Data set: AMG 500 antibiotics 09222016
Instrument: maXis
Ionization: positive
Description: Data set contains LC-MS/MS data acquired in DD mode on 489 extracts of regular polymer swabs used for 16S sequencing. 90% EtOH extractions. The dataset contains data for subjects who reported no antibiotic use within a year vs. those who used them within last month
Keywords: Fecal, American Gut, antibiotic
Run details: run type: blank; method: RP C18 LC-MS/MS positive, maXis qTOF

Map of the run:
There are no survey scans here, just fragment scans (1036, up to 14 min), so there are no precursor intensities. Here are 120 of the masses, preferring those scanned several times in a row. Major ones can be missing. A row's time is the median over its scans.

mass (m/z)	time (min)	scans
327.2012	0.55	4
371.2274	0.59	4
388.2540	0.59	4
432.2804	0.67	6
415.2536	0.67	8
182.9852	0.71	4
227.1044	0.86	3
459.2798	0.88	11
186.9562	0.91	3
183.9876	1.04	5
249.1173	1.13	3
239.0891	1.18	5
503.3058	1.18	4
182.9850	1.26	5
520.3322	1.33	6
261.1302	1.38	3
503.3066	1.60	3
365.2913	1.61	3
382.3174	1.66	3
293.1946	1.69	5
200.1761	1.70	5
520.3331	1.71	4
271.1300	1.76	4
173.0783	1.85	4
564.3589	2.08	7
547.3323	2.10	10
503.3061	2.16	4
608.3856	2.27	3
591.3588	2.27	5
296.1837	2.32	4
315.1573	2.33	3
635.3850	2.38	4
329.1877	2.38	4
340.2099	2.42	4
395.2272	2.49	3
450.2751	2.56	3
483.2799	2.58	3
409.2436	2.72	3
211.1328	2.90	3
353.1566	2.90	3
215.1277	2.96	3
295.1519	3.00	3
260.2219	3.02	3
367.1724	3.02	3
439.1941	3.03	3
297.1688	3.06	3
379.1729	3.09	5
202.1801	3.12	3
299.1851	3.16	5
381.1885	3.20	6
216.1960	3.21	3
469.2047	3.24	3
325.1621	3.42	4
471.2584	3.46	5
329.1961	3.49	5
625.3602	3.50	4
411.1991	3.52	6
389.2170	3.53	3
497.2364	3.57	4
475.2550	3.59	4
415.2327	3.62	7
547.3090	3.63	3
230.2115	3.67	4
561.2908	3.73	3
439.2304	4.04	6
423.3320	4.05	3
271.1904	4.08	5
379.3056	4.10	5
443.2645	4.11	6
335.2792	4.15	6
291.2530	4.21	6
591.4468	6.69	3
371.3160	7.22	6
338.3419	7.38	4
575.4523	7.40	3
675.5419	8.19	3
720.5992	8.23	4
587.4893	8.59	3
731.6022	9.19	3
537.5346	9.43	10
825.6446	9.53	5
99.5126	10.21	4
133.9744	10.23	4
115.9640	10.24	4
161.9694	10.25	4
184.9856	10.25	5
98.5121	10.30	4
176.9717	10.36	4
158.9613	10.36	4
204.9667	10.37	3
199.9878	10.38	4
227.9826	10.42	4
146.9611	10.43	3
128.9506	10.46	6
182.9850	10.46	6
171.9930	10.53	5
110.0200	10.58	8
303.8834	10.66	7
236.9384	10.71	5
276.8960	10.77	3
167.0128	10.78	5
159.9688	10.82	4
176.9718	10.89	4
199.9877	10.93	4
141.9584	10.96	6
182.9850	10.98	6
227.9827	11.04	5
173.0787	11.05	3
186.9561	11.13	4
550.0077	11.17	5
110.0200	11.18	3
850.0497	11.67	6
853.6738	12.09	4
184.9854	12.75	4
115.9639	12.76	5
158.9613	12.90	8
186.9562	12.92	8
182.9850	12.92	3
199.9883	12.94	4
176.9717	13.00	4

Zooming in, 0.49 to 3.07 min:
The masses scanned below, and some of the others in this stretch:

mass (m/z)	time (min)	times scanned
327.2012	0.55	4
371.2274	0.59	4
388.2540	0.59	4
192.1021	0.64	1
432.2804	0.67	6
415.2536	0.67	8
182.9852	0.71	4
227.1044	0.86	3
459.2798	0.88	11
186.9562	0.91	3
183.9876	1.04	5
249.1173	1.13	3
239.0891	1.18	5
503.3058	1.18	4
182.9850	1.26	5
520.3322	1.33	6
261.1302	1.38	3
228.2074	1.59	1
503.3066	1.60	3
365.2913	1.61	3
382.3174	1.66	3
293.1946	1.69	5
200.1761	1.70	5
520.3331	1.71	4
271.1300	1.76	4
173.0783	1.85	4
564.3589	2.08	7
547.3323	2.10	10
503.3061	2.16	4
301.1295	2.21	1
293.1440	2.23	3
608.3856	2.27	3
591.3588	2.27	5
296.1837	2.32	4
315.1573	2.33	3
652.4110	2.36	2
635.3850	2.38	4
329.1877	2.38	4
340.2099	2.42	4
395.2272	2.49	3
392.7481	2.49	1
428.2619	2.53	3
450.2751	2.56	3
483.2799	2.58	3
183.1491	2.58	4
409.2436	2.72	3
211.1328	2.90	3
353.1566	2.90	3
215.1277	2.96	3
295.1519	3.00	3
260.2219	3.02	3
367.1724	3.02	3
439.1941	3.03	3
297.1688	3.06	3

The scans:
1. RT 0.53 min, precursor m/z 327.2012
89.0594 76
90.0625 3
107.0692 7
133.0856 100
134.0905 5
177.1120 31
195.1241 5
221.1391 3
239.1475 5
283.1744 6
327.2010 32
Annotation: Composition C14H31O8+; not identified further. Confidence 1.00. Likely class: Organooxygen compounds.
Peak formulas, by exact mass:
  327.2010: C14H31O8+ (precursor)
  283.1744: C12H27O7+ (loss of C2H4O)
  239.1475: C10H23O6+ (loss of C4H8O2)
  177.1120: C8H17O4+
  133.0856: C6H13O3+
  107.0692: C4H11O3+
  89.0594: C4H9O2+

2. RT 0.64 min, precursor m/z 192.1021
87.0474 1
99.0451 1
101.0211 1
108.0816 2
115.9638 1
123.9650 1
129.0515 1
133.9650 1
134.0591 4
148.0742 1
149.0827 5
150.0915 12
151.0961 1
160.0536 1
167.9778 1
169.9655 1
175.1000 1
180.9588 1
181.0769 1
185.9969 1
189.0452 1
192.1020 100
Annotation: Composition C11H14NO2+; not identified further. Confidence 1.00.
Peak formulas, by exact mass:
  192.1020: C11H14NO2+ (precursor)
  150.0915: C9H12NO+ (loss of C2H2O)
  149.0827: C9H11NO+•
  134.0591: C8H8NO+ (loss of C3H6O)
  108.0816: C7H10N+ (loss of C4H4O2)

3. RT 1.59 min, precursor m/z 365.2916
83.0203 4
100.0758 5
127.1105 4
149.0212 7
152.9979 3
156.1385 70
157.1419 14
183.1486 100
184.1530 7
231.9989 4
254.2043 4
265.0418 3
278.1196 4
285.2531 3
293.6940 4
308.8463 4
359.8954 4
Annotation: Composition C20H37N4O2+; not identified further. Confidence 0.97.
Peak formulas, by exact mass:
  183.1486: C10H19N2O+
  156.1385: C9H18NO+
  100.0758: C5H10NO+

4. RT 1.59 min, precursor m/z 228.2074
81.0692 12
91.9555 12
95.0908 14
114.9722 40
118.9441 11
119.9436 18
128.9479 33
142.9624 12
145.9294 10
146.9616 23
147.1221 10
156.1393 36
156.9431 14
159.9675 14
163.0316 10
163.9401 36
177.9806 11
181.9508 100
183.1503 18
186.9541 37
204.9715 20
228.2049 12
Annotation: Ion formula probably C12H26N3O+. This spectrum alone may not be enough to confirm it. Some main peaks are unassigned, so the spectrum may be mixed.

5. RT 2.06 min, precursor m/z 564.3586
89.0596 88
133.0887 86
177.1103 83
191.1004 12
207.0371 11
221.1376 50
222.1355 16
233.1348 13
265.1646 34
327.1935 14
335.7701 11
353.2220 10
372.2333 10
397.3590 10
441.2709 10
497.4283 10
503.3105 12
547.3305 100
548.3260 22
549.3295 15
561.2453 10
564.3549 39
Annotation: Composition C24H54NO13+; not identified further. Confidence 0.99. Likely class: Organooxygen compounds.
Peak formulas, by exact mass:
  564.3549: C24H54NO13+ (precursor)
  548.3260: C23H50NO13+ (loss of CH4)
  547.3305: C24H51O13+ (loss of NH3)
  265.1646: C12H25O6+
  221.1376: C10H21O5+
  89.0596: C4H9O2+

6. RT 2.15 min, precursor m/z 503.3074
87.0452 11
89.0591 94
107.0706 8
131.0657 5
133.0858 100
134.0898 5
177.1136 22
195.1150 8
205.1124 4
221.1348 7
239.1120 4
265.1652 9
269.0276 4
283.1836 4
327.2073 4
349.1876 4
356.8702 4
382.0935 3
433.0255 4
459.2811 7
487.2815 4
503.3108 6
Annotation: Best structure, with high confidence: undecaethylene glycol, OCCOCCOCCOCCOCCOCCOCCOCCOCCOCCOCCO (C22H46O12, [M+H]+). Confidence 0.93. Likely class: Organooxygen compounds.
Peak formulas, by exact mass:
  503.3108: C22H47O12+ (precursor)
  459.2811: C20H43O11+ (loss of C2H4O)
  265.1652: C12H25O6+ (*CCOCCOCCOCCOCCOCCO)
  239.1120: C9H19O7+
  133.0858: C6H13O3+ (*CCOCCOCCO)
  107.0706: C4H11O3+ (*OCCOCCO)
  89.0591: C4H9O2+ (*CCOCCO)
Candidates for C22H46O12 [M+H]+, with the chance of each:
  undecaethylene glycol, OCCOCCOCCOCCOCCOCCOCCOCCOCCOCCOCCO 0.93
  none of these 0.07

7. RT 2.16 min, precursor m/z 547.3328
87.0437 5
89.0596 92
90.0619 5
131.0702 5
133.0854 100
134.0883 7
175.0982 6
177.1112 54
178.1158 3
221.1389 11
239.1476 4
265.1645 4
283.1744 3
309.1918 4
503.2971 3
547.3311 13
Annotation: Composition C24H51O13+; not identified further. Confidence 0.99. Likely class: Organooxygen compounds.
Peak formulas, by exact mass:
  547.3311: C24H51O13+ (precursor)
  265.1645: C12H25O6+
  239.1476: C10H23O6+
  221.1389: C10H21O5+
  177.1112: C8H17O4+
  133.0854: C6H13O3+
  131.0702: C6H11O3+
  89.0596: C4H9O2+
  87.0437: C4H7O2+

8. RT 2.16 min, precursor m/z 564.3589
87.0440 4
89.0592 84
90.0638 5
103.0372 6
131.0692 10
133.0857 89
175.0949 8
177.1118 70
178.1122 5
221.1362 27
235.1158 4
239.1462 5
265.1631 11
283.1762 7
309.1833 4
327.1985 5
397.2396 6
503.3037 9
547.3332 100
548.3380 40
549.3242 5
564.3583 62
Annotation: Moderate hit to dodecaethylene glycol, OCCOCCOCCOCCOCCOCCOCCOCCOCCOCCOCCOCCO; C24H50O13 as [M+NH4]+. The formula is firmer than the structure. Compound class: Organic oxygen compounds > Organooxygen compounds.
Peak formulas, by exact mass:
  564.3583: C24H54NO13+ (precursor)
  547.3332: C24H51O13+ (loss of NH3)
  503.3037: C22H47O12+ (loss of C2H7NO)
  265.1631: C12H25O6+
  177.1118: C8H17O4+
  133.0857: C6H13O3+
  131.0692: C6H11O3+
  89.0592: C4H9O2+
  87.0440: C4H7O2+

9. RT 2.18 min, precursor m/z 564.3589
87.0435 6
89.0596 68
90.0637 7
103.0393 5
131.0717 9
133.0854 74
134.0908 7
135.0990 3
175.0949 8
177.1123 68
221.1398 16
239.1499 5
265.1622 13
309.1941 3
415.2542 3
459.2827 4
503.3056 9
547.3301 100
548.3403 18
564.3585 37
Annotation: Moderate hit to dodecaethylene glycol, OCCOCCOCCOCCOCCOCCOCCOCCOCCOCCOCCOCCO; C24H50O13 as [M+NH4]+. The formula is firmer than the structure. Compound class: Organooxygen compounds.
Peak formulas, by exact mass:
  564.3585: C24H54NO13+ (precursor)
  547.3301: C24H51O13+ (loss of NH3)
  503.3056: C22H47O12+ (loss of C2H7NO)
  221.1398: C13H19NO2+•
  177.1123: C8H17O4+
  133.0854: C6H13O3+
  89.0596: C4H9O2+
  87.0435: C4H7O2+

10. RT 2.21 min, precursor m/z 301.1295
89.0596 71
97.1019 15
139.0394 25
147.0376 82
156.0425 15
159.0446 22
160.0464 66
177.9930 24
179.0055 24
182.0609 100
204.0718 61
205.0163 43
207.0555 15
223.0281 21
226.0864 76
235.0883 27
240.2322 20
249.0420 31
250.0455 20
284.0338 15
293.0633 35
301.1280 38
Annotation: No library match. Formula: undetermined. By mass alone: 139.0394 C7H7O3+, 97.1019 C7H13+, 89.0596 C4H9O2+. Commonly read as 89.0596 (polyethylene glycol unit), though other structures fit.

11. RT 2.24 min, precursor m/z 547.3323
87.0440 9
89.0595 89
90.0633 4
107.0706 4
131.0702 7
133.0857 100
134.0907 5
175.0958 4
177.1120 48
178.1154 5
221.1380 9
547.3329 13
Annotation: Elutes with scan 8, and together they fit one molecule, C24H50O13, as [M+NH4]+ there and [M+H]+ here. So this ion is probably C24H51O13+.
Peak formulas, by exact mass:
  547.3329: C24H51O13+ (precursor)
  221.1380: C10H21O5+
  177.1120: C8H17O4+
  133.0857: C6H13O3+
  131.0702: C6H11O3+
  107.0706: C4H11O3+
  89.0595: C4H9O2+
  87.0440: C4H7O2+

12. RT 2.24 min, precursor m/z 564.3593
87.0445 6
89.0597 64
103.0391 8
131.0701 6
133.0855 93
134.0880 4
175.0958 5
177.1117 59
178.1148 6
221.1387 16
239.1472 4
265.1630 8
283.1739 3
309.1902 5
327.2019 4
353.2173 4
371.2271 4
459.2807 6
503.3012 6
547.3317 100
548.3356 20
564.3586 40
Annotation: [M+NH4]+ of C24H50O13. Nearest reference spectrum dodecaethylene glycol, OCCOCCOCCOCCOCCOCCOCCOCCOCCOCCOCCOCCO; the fit is partial, so an isomer is as likely. Class: Organic oxygen compounds > Organooxygen compounds.
Peak formulas, by exact mass:
  564.3586: C24H54NO13+ (precursor)
  547.3317: C24H51O13+ (loss of NH3)
  309.1902: C14H29O7+
  265.1630: C12H25O6+
  221.1387: C10H21O5+
  177.1117: C8H17O4+
  175.0958: C8H15O4+
  133.0855: C6H13O3+
  131.0701: C6H11O3+
  89.0597: C4H9O2+
  87.0445: C4H7O2+

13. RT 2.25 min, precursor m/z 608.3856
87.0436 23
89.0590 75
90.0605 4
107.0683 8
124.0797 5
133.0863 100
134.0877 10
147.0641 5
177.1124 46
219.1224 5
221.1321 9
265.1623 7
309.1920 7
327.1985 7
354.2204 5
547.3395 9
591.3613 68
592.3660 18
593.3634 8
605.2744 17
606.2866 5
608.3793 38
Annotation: Level 3: C26H54O14 | [M+NH4]+ | HO-PEG13-OH or isomer | OCCOCCOCCOCCOCCOCCOCCOCCOCCOCCOCCOCCOCCO.
Peak formulas, by exact mass:
  608.3793: C26H58NO14+ (precursor)
  309.1920: C14H29O7+
  219.1224: C10H19O5+
  177.1124: C8H17O4+
  133.0863: C6H13O3+
  89.0590: C4H9O2+
  87.0436: C4H7O2+

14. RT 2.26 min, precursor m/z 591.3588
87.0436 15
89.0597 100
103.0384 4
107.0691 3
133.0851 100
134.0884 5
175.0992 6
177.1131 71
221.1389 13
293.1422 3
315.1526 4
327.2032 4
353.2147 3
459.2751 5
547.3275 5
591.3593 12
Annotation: Comes out with scan 13, and together they fit one molecule, C26H54O14, as [M+NH4]+ there and [M+H]+ here. C26H54O14, [M+H]+: HO-PEG13-OH or an isomer (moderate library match). OCCOCCOCCOCCOCCOCCOCCOCCOCCOCCOCCOCCOCCO.
Peak formulas, by exact mass:
  591.3593: C26H55O14+ (precursor)
  221.1389: C10H21O5+
  177.1131: C8H17O4+
  133.0851: C6H13O3+
  89.0597: C4H9O2+
  87.0436: C4H7O2+

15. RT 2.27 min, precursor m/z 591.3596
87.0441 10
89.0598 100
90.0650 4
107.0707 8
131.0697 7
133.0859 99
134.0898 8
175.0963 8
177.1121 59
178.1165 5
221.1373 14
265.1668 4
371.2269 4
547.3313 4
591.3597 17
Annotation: Comes out with scan 13, and together they fit one molecule, C26H54O14, as [M+NH4]+ there and [M+H]+ here. Tentative: HO-PEG13-OH (C26H54O14, [M+H]+), OCCOCCOCCOCCOCCOCCOCCOCCOCCOCCOCCOCCOCCO, or a close isomer.
Peak formulas, by exact mass:
  591.3597: C26H55O14+ (precursor)
  221.1373: C10H21O5+
  177.1121: C8H17O4+
  175.0963: C8H15O4+
  133.0859: C6H13O3+
  131.0697: C6H11O3+
  89.0598: C4H9O2+
  87.0441: C4H7O2+

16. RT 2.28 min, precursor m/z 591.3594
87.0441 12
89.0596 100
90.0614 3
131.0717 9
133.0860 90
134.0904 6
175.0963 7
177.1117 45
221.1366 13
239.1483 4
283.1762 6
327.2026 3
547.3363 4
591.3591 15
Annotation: Comes out with scan 13, and the two masses fit one molecule, C26H54O14, as [M+NH4]+ there and [M+H]+ here. Tentative: HO-PEG13-OH (C26H54O14, [M+H]+), OCCOCCOCCOCCOCCOCCOCCOCCOCCOCCOCCOCCOCCO, or a close isomer.
Peak formulas, by exact mass:
  591.3591: C26H55O14+ (precursor)
  177.1117: C8H17O4+
  175.0963: C8H15O4+
  133.0860: C6H13O3+
  89.0596: C4H9O2+
  87.0441: C4H7O2+

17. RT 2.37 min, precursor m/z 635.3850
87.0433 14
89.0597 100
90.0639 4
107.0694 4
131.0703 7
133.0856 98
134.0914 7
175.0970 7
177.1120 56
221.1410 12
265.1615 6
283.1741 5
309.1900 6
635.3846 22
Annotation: Composition C28H59O15+; not identified further. Confidence 1.00. Likely class: Organooxygen compounds.
Peak formulas, by exact mass:
  635.3846: C28H59O15+ (precursor)
  309.1900: C14H29O7+
  283.1741: C12H27O7+
  177.1120: C8H17O4+
  175.0970: C8H15O4+
  133.0856: C6H13O3+
  131.0703: C6H11O3+
  89.0597: C4H9O2+
  87.0433: C4H7O2+

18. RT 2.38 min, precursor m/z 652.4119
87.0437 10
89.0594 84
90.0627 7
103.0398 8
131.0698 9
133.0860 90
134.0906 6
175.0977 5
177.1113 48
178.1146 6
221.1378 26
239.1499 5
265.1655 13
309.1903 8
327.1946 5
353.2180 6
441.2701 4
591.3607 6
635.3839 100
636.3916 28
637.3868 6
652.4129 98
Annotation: [M+NH4]+ of C28H58O15, probably HO-PEG14-OH, OCCOCCOCCOCCOCCOCCOCCOCCOCCOCCOCCOCCOCCOCCO. Confidence 0.85. Likely class: Organooxygen compounds.
Peak formulas, by exact mass:
  652.4129: C28H62NO15+ (precursor)
  635.3839: C28H59O15+ (loss of NH3)
  591.3607: C26H55O14+ (*OCCOCCOCCOCCOCCOCCOCCOCCOCCOCCOCCOCCOCCO)
  353.2180: C16H33O8+ (*CCOCCOCCOCCOCCOCCOCCOCCO)
  327.1946: C21H27O3+
  309.1903: C14H29O7+ (*CCOCCOCCOCCOCCOCCOCCO)
  265.1655: C12H25O6+ (*CCOCCOCCOCCOCCOCCO)
  239.1499: C10H23O6+ (*OCCOCCOCCOCCOCCO)
  221.1378: C10H21O5+ (*CCOCCOCCOCCOCCO)
  177.1113: C8H17O4+ (*CCOCCOCCOCCO)
  133.0860: C6H13O3+ (*CCOCCOCCO)
  131.0698: C6H11O3+
  103.0398: C4H7O3+
  89.0594: C4H9O2+ (*CCOCCO)
  87.0437: C4H7O2+
Candidates for C28H58O15 [M+NH4]+, with the chance of each:
  HO-PEG14-OH, OCCOCCOCCOCCOCCOCCOCCOCCOCCOCCOCCOCCOCCOCCO 0.85
  none of these 0.15

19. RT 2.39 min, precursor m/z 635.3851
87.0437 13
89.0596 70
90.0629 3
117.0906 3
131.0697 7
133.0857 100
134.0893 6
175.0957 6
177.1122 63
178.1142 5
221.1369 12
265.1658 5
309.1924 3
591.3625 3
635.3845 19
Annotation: Elutes with scan 18, and the two masses fit one molecule, C28H58O15, as [M+NH4]+ there and [M+H]+ here. So this ion is probably C28H59O15+.
Peak formulas, by exact mass:
  635.3845: C28H59O15+ (precursor)
  265.1658: C12H25O6+
  221.1369: C10H21O5+
  177.1122: C8H17O4+
  175.0957: C8H15O4+
  133.0857: C6H13O3+
  131.0697: C6H11O3+
  89.0596: C4H9O2+
  87.0437: C4H7O2+

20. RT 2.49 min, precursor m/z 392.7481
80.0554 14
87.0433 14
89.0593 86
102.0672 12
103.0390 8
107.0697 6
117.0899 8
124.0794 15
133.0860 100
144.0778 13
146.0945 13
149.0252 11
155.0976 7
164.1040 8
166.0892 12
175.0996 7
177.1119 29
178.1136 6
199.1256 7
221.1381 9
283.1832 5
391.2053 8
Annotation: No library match. Formula: undetermined. By mass alone: 107.0697 C4H11O3+, 103.0390 C4H7O3+, 89.0593 C4H9O2+, 87.0433 C4H7O2+. Commonly read as 89.0593 (polyethylene glycol unit), though other structures fit.

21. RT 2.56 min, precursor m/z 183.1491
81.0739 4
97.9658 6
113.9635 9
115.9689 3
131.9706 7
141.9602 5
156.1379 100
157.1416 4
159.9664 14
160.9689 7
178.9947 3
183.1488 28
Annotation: Ion C10H19N2O+, likely [M+H]+ of C10H18N2O; structure open. Confidence 0.90.
Peak formulas, by exact mass:
  183.1488: C10H19N2O+ (precursor)
  156.1379: C9H18NO+ (loss of HCN)

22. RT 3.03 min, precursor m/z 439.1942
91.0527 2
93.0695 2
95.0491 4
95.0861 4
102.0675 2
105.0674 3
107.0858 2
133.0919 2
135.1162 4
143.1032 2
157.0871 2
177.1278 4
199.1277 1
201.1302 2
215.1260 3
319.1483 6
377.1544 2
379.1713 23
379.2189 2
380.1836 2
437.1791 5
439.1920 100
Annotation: Ion formula probably C20H32NaO9+. Confidence 0.84.
Peak formulas, by exact mass:
  439.1920: C20H32NaO9+ (precursor)
  380.1836: C20H28O7+•
  379.1713: C18H28NaO7+ (loss of C2H4O2)
  377.1544: C18H26NaO7+ (loss of C2H6O2)
  215.1260: C9H20NaO4+
  177.1278: C12H17O+
  135.1162: C10H15+
  107.0858: C8H11+
  95.0861: C7H11+
  95.0491: C6H7O+
  93.0695: C7H9+

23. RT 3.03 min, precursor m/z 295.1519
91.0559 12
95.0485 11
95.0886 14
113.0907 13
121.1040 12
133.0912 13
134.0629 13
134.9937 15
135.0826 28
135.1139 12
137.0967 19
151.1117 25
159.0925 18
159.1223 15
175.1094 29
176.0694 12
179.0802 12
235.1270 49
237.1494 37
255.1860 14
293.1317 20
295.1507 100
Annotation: Composition C14H24NaO5+; not identified further. This scan alone may not settle the call.

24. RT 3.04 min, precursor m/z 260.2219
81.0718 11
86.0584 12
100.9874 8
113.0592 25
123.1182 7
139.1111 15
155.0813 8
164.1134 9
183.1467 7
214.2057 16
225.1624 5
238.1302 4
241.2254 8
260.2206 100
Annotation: Ion formula probably C14H30NO3+.

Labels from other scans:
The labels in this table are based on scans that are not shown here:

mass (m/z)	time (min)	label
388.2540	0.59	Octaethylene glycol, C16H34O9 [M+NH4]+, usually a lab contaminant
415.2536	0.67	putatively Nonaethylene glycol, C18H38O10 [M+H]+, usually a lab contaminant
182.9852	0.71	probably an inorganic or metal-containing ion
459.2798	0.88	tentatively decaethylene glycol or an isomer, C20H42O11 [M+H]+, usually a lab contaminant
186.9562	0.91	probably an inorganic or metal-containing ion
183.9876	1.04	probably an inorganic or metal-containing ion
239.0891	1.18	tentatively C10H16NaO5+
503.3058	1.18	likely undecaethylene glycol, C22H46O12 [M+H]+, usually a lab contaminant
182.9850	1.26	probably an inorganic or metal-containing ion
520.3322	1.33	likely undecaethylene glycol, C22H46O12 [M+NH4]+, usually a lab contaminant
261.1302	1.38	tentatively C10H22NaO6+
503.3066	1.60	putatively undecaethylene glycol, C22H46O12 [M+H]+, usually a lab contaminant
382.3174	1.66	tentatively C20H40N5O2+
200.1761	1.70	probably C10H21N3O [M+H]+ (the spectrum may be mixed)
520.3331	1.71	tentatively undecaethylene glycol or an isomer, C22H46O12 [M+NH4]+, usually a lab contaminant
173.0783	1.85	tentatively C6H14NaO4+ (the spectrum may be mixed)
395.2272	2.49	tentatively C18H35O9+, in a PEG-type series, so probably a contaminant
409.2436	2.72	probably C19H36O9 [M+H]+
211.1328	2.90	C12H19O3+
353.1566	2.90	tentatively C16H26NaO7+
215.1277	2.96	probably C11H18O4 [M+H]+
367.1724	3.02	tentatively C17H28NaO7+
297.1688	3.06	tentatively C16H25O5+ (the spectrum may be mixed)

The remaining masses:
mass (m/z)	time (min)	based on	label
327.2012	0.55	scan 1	C14H31O8+, in a PEG-type series, so probably a contaminant
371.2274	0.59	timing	probably [M+H]+ of the molecule that gives 388.2540 (Octaethylene glycol), usually a lab contaminant
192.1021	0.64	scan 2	C11H14NO2+
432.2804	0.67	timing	probably [M+NH4]+ of the molecule that gives 415.2536 (putatively Nonaethylene glycol), usually a lab contaminant
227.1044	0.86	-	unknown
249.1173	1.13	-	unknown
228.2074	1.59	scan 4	tentatively C12H26N3O+ (the spectrum may be mixed)
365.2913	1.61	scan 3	C20H37N4O2+
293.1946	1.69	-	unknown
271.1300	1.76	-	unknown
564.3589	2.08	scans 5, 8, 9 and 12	tentatively dodecaethylene glycol or an isomer, C24H50O13 [M+NH4]+, usually a lab contaminant
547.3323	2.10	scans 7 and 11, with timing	probably [M+H]+ of the molecule that gives 564.3589 (tentatively dodecaethylene glycol or an isomer), usually a lab contaminant
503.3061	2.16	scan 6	undecaethylene glycol, C22H46O12 [M+H]+, usually a lab contaminant
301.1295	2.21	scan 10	unknown
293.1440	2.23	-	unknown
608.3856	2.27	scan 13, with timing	probably [M+NH4]+ of the molecule that gives 591.3588 (tentatively HO-PEG13-OH or an isomer), usually a lab contaminant
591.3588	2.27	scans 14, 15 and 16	tentatively HO-PEG13-OH or an isomer, C26H54O14 [M+H]+, usually a lab contaminant
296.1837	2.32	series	likely a PEG-type polymer or detergent, one of a series 44.026 Da apart in neutral mass
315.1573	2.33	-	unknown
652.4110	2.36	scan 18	likely HO-PEG14-OH, C28H58O15 [M+NH4]+, usually a lab contaminant
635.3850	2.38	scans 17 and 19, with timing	probably [M+H]+ of the molecule that gives 652.4110 (likely HO-PEG14-OH), usually a lab contaminant
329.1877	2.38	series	likely a PEG-type polymer or detergent, one of a series 44.026 Da apart in neutral mass
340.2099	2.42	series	likely a PEG-type polymer or detergent, one of a series 44.026 Da apart in neutral mass
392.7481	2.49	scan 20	unknown
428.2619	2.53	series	likely a PEG-type polymer or detergent, one of a series 44.026 Da apart in neutral mass
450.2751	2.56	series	likely a PEG-type polymer or detergent, one of a series 44.026 Da apart in neutral mass
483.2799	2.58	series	likely a PEG-type polymer or detergent, one of a series 44.026 Da apart in neutral mass
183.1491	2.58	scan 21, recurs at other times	probably C10H18N2O [M+H]+ (perhaps background, or a peak's tail)
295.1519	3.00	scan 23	probably C14H24NaO5+
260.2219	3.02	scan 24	tentatively C14H30NO3+
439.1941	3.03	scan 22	tentatively C20H32NaO9+

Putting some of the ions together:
- At 0.59 min, 2 masses probably come from one molecule, Octaethylene glycol (C16H34O9), usually a lab contaminant: 388.2540 [M+NH4]+ and 371.2274 [M+H]+.
- At 0.67 min, 2 masses probably come from one molecule, putatively Nonaethylene glycol (C18H38O10), usually a lab contaminant: 415.2536 [M+H]+ and 432.2804 [M+NH4]+.
- At 2.08 min, 2 masses probably come from one molecule, tentatively dodecaethylene glycol or an isomer (C24H50O13), usually a lab contaminant: 564.3589 [M+NH4]+ and 547.3323 [M+H]+.
- At 2.27 min, 2 masses probably come from one molecule, tentatively HO-PEG13-OH or an isomer (C26H54O14), usually a lab contaminant: 591.3588 [M+H]+ and 608.3856 [M+NH4]+.
- At 2.36 min, 2 masses probably come from one molecule, likely HO-PEG14-OH (C28H58O15), usually a lab contaminant: 652.4110 [M+NH4]+ and 635.3850 [M+H]+.